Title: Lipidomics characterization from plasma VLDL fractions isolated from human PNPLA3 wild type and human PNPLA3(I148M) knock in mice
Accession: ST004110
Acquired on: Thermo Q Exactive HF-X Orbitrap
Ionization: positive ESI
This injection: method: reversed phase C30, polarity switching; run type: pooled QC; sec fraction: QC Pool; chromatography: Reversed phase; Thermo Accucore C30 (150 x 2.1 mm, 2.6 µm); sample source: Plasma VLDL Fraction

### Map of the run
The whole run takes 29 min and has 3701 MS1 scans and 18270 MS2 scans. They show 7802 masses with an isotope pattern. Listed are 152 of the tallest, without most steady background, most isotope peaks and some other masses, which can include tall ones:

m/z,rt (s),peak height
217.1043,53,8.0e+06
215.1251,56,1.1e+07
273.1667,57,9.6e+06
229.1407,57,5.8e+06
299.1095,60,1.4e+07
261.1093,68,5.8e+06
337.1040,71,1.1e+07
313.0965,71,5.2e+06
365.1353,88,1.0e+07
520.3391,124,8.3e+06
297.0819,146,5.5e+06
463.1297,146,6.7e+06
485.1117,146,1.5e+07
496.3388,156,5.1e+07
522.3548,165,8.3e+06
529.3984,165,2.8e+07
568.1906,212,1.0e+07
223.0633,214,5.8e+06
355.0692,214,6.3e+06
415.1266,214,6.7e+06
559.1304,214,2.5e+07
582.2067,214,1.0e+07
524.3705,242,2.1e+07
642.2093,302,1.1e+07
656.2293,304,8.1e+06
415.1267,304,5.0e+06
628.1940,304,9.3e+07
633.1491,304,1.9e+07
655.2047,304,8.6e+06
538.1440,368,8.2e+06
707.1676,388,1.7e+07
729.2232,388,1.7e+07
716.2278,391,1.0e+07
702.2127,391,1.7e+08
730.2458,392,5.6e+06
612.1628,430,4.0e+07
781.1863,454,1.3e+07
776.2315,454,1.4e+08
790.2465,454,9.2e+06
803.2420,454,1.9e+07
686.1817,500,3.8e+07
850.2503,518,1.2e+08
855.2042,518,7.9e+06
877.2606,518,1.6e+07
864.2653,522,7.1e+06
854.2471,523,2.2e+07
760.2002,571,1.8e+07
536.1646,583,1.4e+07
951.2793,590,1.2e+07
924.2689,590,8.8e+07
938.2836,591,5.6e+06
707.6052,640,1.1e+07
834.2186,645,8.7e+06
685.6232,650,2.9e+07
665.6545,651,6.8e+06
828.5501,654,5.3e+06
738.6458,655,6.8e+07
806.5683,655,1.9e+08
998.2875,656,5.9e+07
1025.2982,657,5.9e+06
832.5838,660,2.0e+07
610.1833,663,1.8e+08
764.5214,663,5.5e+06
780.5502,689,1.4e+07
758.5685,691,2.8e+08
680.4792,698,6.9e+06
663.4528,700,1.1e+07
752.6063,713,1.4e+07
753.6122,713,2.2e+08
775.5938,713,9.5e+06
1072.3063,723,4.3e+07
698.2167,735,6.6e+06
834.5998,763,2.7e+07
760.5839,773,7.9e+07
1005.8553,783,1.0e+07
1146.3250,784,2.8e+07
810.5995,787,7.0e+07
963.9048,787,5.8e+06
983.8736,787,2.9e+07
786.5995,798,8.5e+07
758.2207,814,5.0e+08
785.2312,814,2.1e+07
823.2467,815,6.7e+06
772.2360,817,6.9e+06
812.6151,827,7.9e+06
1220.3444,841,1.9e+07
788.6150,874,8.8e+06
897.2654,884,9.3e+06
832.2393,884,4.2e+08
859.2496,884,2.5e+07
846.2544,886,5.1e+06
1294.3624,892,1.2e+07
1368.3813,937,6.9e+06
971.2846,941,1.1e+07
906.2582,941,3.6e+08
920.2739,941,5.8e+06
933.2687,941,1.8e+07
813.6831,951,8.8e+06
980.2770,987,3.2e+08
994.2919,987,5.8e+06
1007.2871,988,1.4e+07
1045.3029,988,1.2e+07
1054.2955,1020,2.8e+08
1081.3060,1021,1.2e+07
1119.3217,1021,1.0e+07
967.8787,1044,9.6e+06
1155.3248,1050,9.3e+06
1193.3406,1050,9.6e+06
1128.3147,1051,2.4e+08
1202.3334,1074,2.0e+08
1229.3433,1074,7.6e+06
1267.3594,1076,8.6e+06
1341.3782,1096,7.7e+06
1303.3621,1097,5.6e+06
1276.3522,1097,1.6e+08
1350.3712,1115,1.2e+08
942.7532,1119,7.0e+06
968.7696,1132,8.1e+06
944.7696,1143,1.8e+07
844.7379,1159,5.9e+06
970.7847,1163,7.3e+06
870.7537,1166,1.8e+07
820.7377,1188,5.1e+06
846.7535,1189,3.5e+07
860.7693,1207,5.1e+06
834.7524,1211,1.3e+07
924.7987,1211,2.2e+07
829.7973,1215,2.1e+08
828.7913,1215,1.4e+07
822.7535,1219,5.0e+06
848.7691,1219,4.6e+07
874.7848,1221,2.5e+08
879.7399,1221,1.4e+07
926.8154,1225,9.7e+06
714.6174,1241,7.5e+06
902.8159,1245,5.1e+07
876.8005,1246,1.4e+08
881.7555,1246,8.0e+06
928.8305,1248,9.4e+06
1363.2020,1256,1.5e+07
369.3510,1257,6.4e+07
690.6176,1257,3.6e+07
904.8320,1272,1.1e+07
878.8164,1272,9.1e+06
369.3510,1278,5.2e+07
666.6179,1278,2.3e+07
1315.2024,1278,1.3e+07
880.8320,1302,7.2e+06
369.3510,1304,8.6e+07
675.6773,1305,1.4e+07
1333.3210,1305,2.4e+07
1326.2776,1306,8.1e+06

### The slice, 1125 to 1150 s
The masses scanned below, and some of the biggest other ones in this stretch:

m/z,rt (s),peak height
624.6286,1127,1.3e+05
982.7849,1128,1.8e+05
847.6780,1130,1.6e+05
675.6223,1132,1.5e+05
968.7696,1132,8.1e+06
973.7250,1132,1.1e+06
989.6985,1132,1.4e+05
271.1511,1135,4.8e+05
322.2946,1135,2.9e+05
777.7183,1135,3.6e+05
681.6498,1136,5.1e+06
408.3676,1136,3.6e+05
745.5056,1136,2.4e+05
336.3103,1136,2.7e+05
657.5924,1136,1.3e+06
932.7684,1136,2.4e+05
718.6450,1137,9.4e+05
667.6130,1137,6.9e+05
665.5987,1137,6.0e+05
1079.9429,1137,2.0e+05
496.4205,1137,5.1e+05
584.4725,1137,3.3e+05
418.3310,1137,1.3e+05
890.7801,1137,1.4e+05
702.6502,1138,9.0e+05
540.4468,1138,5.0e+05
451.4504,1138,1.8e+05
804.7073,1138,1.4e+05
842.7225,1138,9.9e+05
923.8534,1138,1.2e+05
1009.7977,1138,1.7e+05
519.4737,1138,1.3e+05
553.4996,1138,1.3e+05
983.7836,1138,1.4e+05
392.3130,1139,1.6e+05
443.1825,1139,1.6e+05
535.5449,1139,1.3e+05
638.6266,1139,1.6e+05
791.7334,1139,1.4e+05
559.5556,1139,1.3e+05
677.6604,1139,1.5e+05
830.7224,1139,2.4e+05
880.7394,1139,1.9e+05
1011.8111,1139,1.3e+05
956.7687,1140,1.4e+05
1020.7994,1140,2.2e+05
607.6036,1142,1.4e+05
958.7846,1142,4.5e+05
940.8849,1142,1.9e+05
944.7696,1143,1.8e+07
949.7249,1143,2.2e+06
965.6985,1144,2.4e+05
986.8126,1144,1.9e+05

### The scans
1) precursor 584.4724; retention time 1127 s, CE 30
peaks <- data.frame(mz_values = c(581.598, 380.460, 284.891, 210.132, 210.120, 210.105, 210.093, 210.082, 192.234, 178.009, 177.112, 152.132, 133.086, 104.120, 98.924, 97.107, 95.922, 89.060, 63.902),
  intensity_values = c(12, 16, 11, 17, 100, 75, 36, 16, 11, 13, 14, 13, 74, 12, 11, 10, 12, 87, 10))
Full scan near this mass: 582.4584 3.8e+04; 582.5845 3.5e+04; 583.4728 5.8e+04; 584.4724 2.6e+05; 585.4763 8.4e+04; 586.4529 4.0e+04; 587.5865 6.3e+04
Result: Tentative composition C30H66NO9+. A better scan would help confirm this.

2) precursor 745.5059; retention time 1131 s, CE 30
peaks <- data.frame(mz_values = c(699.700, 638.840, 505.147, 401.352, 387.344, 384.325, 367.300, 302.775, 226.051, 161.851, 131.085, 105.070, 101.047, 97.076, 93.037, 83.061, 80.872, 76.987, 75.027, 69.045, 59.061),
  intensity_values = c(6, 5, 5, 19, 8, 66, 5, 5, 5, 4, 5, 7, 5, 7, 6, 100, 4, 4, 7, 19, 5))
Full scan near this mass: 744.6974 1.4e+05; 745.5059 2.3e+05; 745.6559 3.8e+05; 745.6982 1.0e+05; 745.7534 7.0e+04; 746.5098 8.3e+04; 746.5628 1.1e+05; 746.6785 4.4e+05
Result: By mass alone: 131.085 C10H11+, 105.070 C8H9+, 97.076 C5H9N2+, 83.061 C4H7N2+, 69.045 C3H5N2+. Ranked ion formulas (unconfirmed): C36H69N6O10+ 0.11. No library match. The spectrum may be mixed.

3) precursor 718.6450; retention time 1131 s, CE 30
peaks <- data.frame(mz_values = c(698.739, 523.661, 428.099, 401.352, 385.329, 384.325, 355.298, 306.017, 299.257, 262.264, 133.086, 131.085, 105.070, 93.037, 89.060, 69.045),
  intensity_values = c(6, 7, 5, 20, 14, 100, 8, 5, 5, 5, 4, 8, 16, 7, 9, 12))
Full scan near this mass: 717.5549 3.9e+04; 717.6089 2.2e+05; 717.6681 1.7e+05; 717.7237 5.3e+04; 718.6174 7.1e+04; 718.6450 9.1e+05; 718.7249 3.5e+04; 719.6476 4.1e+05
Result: By mass alone: 131.085 C10H11+, 105.070 C8H9+, 89.060 C4H9O2+, 69.045 C3H5N2+. Ranked ion formulas (unconfirmed): C44H84N3O4+ 0.50. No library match.

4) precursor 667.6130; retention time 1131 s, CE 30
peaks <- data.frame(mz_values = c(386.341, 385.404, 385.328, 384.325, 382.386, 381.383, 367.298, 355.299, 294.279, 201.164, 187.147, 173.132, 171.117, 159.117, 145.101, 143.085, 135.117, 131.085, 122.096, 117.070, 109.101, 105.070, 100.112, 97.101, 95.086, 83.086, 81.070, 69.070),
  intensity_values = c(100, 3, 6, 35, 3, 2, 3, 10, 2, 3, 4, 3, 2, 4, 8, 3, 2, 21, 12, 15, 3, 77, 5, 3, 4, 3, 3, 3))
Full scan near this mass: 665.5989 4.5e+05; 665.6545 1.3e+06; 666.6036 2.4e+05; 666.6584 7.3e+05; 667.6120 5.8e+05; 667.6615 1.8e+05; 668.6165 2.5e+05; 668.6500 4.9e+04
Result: By mass alone: 131.085 C10H11+, 122.096 C8H12N+, 117.070 C9H9+, 105.070 C8H9+. No confident formula. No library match.

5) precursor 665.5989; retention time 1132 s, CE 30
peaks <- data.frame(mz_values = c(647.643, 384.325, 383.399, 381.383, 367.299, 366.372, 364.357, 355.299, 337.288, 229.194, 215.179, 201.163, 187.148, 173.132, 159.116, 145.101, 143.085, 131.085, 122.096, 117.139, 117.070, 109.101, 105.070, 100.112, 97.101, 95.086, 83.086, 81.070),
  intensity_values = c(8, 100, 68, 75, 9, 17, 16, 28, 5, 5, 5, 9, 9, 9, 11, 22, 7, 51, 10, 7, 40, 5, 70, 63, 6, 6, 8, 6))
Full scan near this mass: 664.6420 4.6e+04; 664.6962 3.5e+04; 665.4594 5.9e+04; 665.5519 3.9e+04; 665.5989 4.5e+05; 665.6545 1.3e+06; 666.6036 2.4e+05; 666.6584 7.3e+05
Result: By mass alone: 173.132 C13H17+, 143.085 C11H11+, 131.085 C10H11+, 122.096 C8H12N+, 117.139 C6H17N2+, 117.070 C9H9+, 105.070 C8H9+, 100.112 C6H14N+, 97.101 C7H13+, 95.086 C7H11+, 83.086 C6H11+, 81.070 C6H9+. No confident formula. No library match. The spectrum may be mixed.

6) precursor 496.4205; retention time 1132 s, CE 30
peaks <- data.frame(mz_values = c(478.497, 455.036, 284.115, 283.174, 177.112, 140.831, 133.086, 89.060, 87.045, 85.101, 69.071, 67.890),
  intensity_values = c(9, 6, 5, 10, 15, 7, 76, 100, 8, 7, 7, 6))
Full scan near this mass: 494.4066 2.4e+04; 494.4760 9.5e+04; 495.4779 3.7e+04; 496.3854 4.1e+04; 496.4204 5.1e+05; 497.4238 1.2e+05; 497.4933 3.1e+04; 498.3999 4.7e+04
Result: Ion C26H58NO7+, likely [M+NH4]+ of C26H54O7; structure open. Confidence 0.88.
Peak assignments: 69.071 C5H9+; 85.101 C6H13+; 87.045 C4H7O2+; 283.174 C12H27O7+

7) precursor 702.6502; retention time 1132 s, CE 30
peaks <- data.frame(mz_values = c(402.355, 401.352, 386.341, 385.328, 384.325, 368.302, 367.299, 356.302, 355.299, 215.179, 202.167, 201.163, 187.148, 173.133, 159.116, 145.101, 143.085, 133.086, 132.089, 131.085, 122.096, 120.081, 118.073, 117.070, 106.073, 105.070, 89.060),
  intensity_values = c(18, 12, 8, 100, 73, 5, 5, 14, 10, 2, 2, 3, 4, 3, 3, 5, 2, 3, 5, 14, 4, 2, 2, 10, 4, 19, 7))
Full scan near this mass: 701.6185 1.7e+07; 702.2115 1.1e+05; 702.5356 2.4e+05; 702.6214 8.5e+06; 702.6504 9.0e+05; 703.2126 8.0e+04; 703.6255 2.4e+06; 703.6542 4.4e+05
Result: By mass alone: 145.101 C11H13+, 131.085 C10H11+, 117.070 C9H9+, 105.070 C8H9+, 89.060 C4H9O2+. No confident formula. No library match. The spectrum may be mixed.

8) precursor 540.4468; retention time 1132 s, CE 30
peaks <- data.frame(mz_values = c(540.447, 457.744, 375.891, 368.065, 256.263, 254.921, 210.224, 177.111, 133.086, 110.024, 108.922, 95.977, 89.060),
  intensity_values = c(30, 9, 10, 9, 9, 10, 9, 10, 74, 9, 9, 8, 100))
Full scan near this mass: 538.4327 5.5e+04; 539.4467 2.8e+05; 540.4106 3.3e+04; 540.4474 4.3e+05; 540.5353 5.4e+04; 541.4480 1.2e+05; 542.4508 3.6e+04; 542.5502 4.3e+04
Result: Tentatively CCCCCCCCCCCCCCOCCOCCOCCOCCOCCOCCOCCO or a related isomer (C28H58O8, [M+NH4]+). Confidence 0.51. Likely class: Organooxygen compounds.
Structure candidates for C28H58O8 [M+NH4]+, most likely first: CCCCCCCCCCCCCCOCCOCCOCCOCCOCCOCCOCCO, p=0.34; other, p=0.66

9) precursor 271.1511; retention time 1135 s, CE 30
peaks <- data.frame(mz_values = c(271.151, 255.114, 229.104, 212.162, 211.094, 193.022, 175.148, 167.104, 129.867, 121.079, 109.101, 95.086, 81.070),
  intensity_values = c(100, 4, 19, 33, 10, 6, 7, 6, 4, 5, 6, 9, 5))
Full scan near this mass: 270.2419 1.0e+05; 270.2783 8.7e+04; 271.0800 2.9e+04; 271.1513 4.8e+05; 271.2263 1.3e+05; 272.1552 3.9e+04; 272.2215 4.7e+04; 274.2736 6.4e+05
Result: Losses from the precursor: C3H6 to 229.104. By mass alone: 109.101 C8H13+, 95.086 C7H11+, 81.070 C6H9+. No confident formula. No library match.

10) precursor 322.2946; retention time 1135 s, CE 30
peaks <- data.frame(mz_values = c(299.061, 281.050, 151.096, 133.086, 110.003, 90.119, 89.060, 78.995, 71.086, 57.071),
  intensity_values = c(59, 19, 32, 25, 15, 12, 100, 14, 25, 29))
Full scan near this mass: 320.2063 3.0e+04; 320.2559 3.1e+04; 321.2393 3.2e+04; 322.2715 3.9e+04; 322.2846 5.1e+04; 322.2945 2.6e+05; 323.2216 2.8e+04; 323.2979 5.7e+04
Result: By mass alone: 89.060 C4H9O2+, 71.086 C5H11+. No confident formula. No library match.

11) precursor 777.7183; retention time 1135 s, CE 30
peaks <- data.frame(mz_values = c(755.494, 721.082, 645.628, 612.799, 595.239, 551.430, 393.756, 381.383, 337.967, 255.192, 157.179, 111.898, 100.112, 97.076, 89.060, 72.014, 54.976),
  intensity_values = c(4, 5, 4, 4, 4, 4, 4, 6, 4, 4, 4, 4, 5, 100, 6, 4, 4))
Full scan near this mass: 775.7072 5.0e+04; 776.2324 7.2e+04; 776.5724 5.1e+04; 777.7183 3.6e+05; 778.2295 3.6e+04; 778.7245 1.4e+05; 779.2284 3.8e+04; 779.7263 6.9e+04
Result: By mass alone: 100.112 C6H14N+, 97.076 C5H9N2+, 89.060 C4H9O2+. No confident formula. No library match.

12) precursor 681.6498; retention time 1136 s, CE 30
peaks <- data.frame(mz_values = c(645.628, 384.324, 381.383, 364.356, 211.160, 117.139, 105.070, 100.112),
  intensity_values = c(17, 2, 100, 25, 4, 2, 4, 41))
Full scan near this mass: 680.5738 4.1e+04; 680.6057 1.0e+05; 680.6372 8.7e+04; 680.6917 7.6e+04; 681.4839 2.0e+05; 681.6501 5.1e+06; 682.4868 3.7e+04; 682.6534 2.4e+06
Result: Composition C42H85N2O4+; not identified further.

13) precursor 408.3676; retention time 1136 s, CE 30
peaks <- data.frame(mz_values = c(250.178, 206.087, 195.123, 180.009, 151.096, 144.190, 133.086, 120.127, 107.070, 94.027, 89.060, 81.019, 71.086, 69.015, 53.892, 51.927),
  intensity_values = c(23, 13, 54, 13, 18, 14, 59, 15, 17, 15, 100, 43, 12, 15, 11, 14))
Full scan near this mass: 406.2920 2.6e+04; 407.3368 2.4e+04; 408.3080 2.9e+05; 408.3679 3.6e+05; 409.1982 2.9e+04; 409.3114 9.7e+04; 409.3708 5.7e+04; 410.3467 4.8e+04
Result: Tentative composition C22H50NO5+. The call may need more than this one scan. Confidence 0.70.
Peak assignments: 71.086 C5H11+; 107.070 C4H11O3+; 151.096 C6H15O4+; 195.123 C8H19O5+
Structure candidates for C22H46O5 [M+NH4]+, most likely first: 2-[2-[2-(2-tetradecoxyethoxy)ethoxy]ethoxy]ethanol, CCCCCCCCCCCCCCOCCOCCOCCOCCO, p=0.19; other, p=0.81

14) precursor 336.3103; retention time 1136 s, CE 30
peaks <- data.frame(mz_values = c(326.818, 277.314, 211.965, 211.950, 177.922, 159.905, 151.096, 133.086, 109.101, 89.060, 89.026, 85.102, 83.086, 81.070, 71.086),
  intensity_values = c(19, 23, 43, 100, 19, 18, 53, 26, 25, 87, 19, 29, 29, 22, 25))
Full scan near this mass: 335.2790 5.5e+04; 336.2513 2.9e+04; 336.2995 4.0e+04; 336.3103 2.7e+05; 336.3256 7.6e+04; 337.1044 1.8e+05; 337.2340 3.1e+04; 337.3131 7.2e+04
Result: Composition C18H42NO4+; not identified further. Confidence 0.98. Likely class: Organooxygen compounds. A better scan would help confirm this.
Peak assignments: 71.086 C5H11+; 81.070 C6H9+; 83.086 C6H11+; 85.102 C6H13+; 109.101 C8H13+; 151.096 C6H15O4+

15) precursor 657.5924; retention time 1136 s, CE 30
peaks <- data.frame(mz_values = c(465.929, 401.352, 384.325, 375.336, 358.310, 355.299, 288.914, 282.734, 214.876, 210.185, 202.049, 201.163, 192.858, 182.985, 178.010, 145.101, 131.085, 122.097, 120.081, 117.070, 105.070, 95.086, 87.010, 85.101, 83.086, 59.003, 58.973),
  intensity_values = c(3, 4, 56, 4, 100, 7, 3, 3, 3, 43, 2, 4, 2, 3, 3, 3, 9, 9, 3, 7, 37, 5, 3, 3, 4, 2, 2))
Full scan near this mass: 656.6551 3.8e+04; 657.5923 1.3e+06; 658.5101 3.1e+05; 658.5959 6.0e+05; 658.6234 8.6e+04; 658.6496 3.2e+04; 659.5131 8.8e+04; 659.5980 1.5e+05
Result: Tentative composition C42H77N2O3+.

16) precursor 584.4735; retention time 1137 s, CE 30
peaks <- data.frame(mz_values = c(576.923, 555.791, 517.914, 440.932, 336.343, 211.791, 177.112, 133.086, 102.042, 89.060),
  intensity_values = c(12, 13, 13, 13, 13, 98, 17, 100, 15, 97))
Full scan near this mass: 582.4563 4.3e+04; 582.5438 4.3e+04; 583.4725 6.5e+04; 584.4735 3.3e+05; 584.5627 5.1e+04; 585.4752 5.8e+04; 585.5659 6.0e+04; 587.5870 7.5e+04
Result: Tentative composition C30H66NO9+. A better scan would help confirm this. Confidence 0.70.
Peak assignments: 89.060 C4H9O2+; 133.086 C6H13O3+; 177.112 C8H17O4+
Structure candidates for C30H62O9 [M+NH4]+, most likely first: CCCCCCCCCCCCCCOCCOCCOCCOCCOCCOCCOCCOCCO, p=0.22; CCCCCCCCOCCOCCOCCOCCOCCOCCOCCOCCOCCCCCC, p=0.05; CCCCCCCOCCOCCOCCOCCOCCOCCOCCOCCOCCCCCCC, p=0.05; other, p=0.68

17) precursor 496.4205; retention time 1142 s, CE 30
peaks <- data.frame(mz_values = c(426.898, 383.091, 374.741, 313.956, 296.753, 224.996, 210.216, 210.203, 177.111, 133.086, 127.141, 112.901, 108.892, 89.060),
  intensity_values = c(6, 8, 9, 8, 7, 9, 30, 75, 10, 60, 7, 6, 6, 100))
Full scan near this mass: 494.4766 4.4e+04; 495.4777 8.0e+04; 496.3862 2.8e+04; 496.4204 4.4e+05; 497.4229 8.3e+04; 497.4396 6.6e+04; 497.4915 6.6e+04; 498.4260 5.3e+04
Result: Ion C26H58NO7+, likely [M+NH4]+ of C26H54O7; structure open. A better scan would help confirm this. Confidence 0.85.
Structure candidates for C26H54O7 [M+NH4]+, most likely first: 3,6,9,12,15,18-Hexaoxadotriacontan-1-ol, CCCCCCCCCCCCCCOCCOCCOCCOCCOCCOCCO, p=0.28; CCCCCCCCCCCCC(C)OCCOCCOCCOCCOCCOCCO (in silico), p=0.05; other, p=0.67

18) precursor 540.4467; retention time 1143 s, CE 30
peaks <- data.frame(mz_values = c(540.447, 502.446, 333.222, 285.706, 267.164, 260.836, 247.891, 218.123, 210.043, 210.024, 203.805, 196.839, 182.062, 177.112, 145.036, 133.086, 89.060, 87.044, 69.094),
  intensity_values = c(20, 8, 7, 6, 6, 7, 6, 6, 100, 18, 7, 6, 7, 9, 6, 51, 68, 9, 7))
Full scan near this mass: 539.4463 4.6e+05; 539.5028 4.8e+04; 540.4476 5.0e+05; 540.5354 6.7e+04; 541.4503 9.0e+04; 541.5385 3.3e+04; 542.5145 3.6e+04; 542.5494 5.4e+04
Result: Composition C28H62NO8+; not identified further. Confidence 0.97. Likely class: Organooxygen compounds. A better scan would help confirm this.
Peak assignments: 87.044 C4H7O2+; 540.447 C28H62NO8+ precursor

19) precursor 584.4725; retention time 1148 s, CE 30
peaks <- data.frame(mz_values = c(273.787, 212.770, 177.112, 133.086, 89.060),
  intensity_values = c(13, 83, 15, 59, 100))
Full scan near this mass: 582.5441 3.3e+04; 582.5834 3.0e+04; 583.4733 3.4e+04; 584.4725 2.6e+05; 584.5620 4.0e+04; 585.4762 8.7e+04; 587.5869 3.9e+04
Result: Ion C30H66NO9+, likely [M+NH4]+ of C30H62O9; structure open. Confidence 0.72.
Peak assignments: 89.060 C4H9O2+; 133.086 C6H13O3+; 177.112 C8H17O4+
Structure candidates for C30H62O9 [M+NH4]+, most likely first: CCCCCCCCCCCCCCOCCOCCOCCOCCOCCOCCOCCOCCO, p=0.34; CCCCCCCCOCCOCCOCCOCCOCCOCCOCCOCCOCCCCCC, p=0.08; CCCCCCCOCCOCCOCCOCCOCCOCCOCCOCCOCCCCCCC, p=0.07; CCCCCCCCOCCOCCOCCOCCOCCOCCOCCOOCCCCCCCC, p=0.03; other, p=0.48

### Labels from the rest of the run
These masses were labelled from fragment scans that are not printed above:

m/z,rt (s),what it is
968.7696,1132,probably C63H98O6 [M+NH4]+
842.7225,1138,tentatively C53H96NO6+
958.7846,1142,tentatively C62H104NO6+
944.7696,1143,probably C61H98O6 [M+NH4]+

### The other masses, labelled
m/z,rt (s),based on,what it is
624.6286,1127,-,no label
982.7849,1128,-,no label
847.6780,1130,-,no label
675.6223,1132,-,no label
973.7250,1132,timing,probably [M+Na]+ of the molecule that gives 968.7696 (C63H98O6)
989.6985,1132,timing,probably [M+K]+ of the molecule that gives 968.7696 (C63H98O6)
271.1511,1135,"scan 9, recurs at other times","no label (perhaps background, or a peak's tail)"
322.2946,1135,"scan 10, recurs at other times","no label (perhaps background, or a peak's tail)"
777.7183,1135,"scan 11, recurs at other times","no label (perhaps background, or a peak's tail)"
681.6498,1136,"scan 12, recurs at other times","probably C42H85N2O4+ (perhaps background, or a peak's tail)"
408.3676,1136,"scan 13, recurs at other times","tentatively C22H50NO5+ (perhaps background, or a peak's tail)"
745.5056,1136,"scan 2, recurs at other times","no label (perhaps background, or a peak's tail)"
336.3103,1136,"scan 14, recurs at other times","probably C18H42NO4+ (perhaps background, or a peak's tail)"
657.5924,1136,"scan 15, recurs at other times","tentatively C42H77N2O3+ (perhaps background, or a peak's tail)"
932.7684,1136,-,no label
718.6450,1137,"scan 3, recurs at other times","no label (perhaps background, or a peak's tail)"
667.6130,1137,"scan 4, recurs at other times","no label (perhaps background, or a peak's tail)"
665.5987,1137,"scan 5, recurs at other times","no label (perhaps background, or a peak's tail)"
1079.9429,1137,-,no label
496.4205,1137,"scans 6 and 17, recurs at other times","probably C26H54O7 [M+NH4]+ (perhaps background, or a peak's tail)"
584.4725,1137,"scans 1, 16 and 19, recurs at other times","probably C30H62O9 [M+NH4]+ (perhaps background, or a peak's tail)"
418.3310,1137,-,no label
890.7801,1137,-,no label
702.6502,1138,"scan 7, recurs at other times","no label (perhaps background, or a peak's tail)"
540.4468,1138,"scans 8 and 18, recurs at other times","tentatively CCCCCCCCCCCCCCOCCOCCOCCOCCOCCOCCOCCO or an isomer, C28H58O8 [M+NH4]+, usually a lab contaminant (perhaps background, or a peak's tail)"
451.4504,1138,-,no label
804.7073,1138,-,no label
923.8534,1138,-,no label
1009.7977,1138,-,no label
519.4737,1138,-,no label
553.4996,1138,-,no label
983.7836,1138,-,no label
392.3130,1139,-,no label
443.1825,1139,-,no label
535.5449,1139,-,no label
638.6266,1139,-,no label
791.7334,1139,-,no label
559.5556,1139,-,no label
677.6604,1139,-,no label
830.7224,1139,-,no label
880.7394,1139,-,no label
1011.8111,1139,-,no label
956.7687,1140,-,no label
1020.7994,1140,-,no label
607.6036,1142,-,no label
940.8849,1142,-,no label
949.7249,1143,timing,probably [M+Na]+ of the molecule that gives 944.7696 (C61H98O6)
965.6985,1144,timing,probably [M+K]+ of the molecule that gives 944.7696 (C61H98O6)
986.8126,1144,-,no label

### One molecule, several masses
- At 1132 s, 3 masses probably come from one molecule, C63H98O6: 968.7696 [M+NH4]+, 973.7250 [M+Na]+ and 989.6985 [M+K]+.
- At 1143 s, 3 masses probably come from one molecule, C61H98O6: 944.7696 [M+NH4]+, 949.7249 [M+Na]+ and 965.6985 [M+K]+.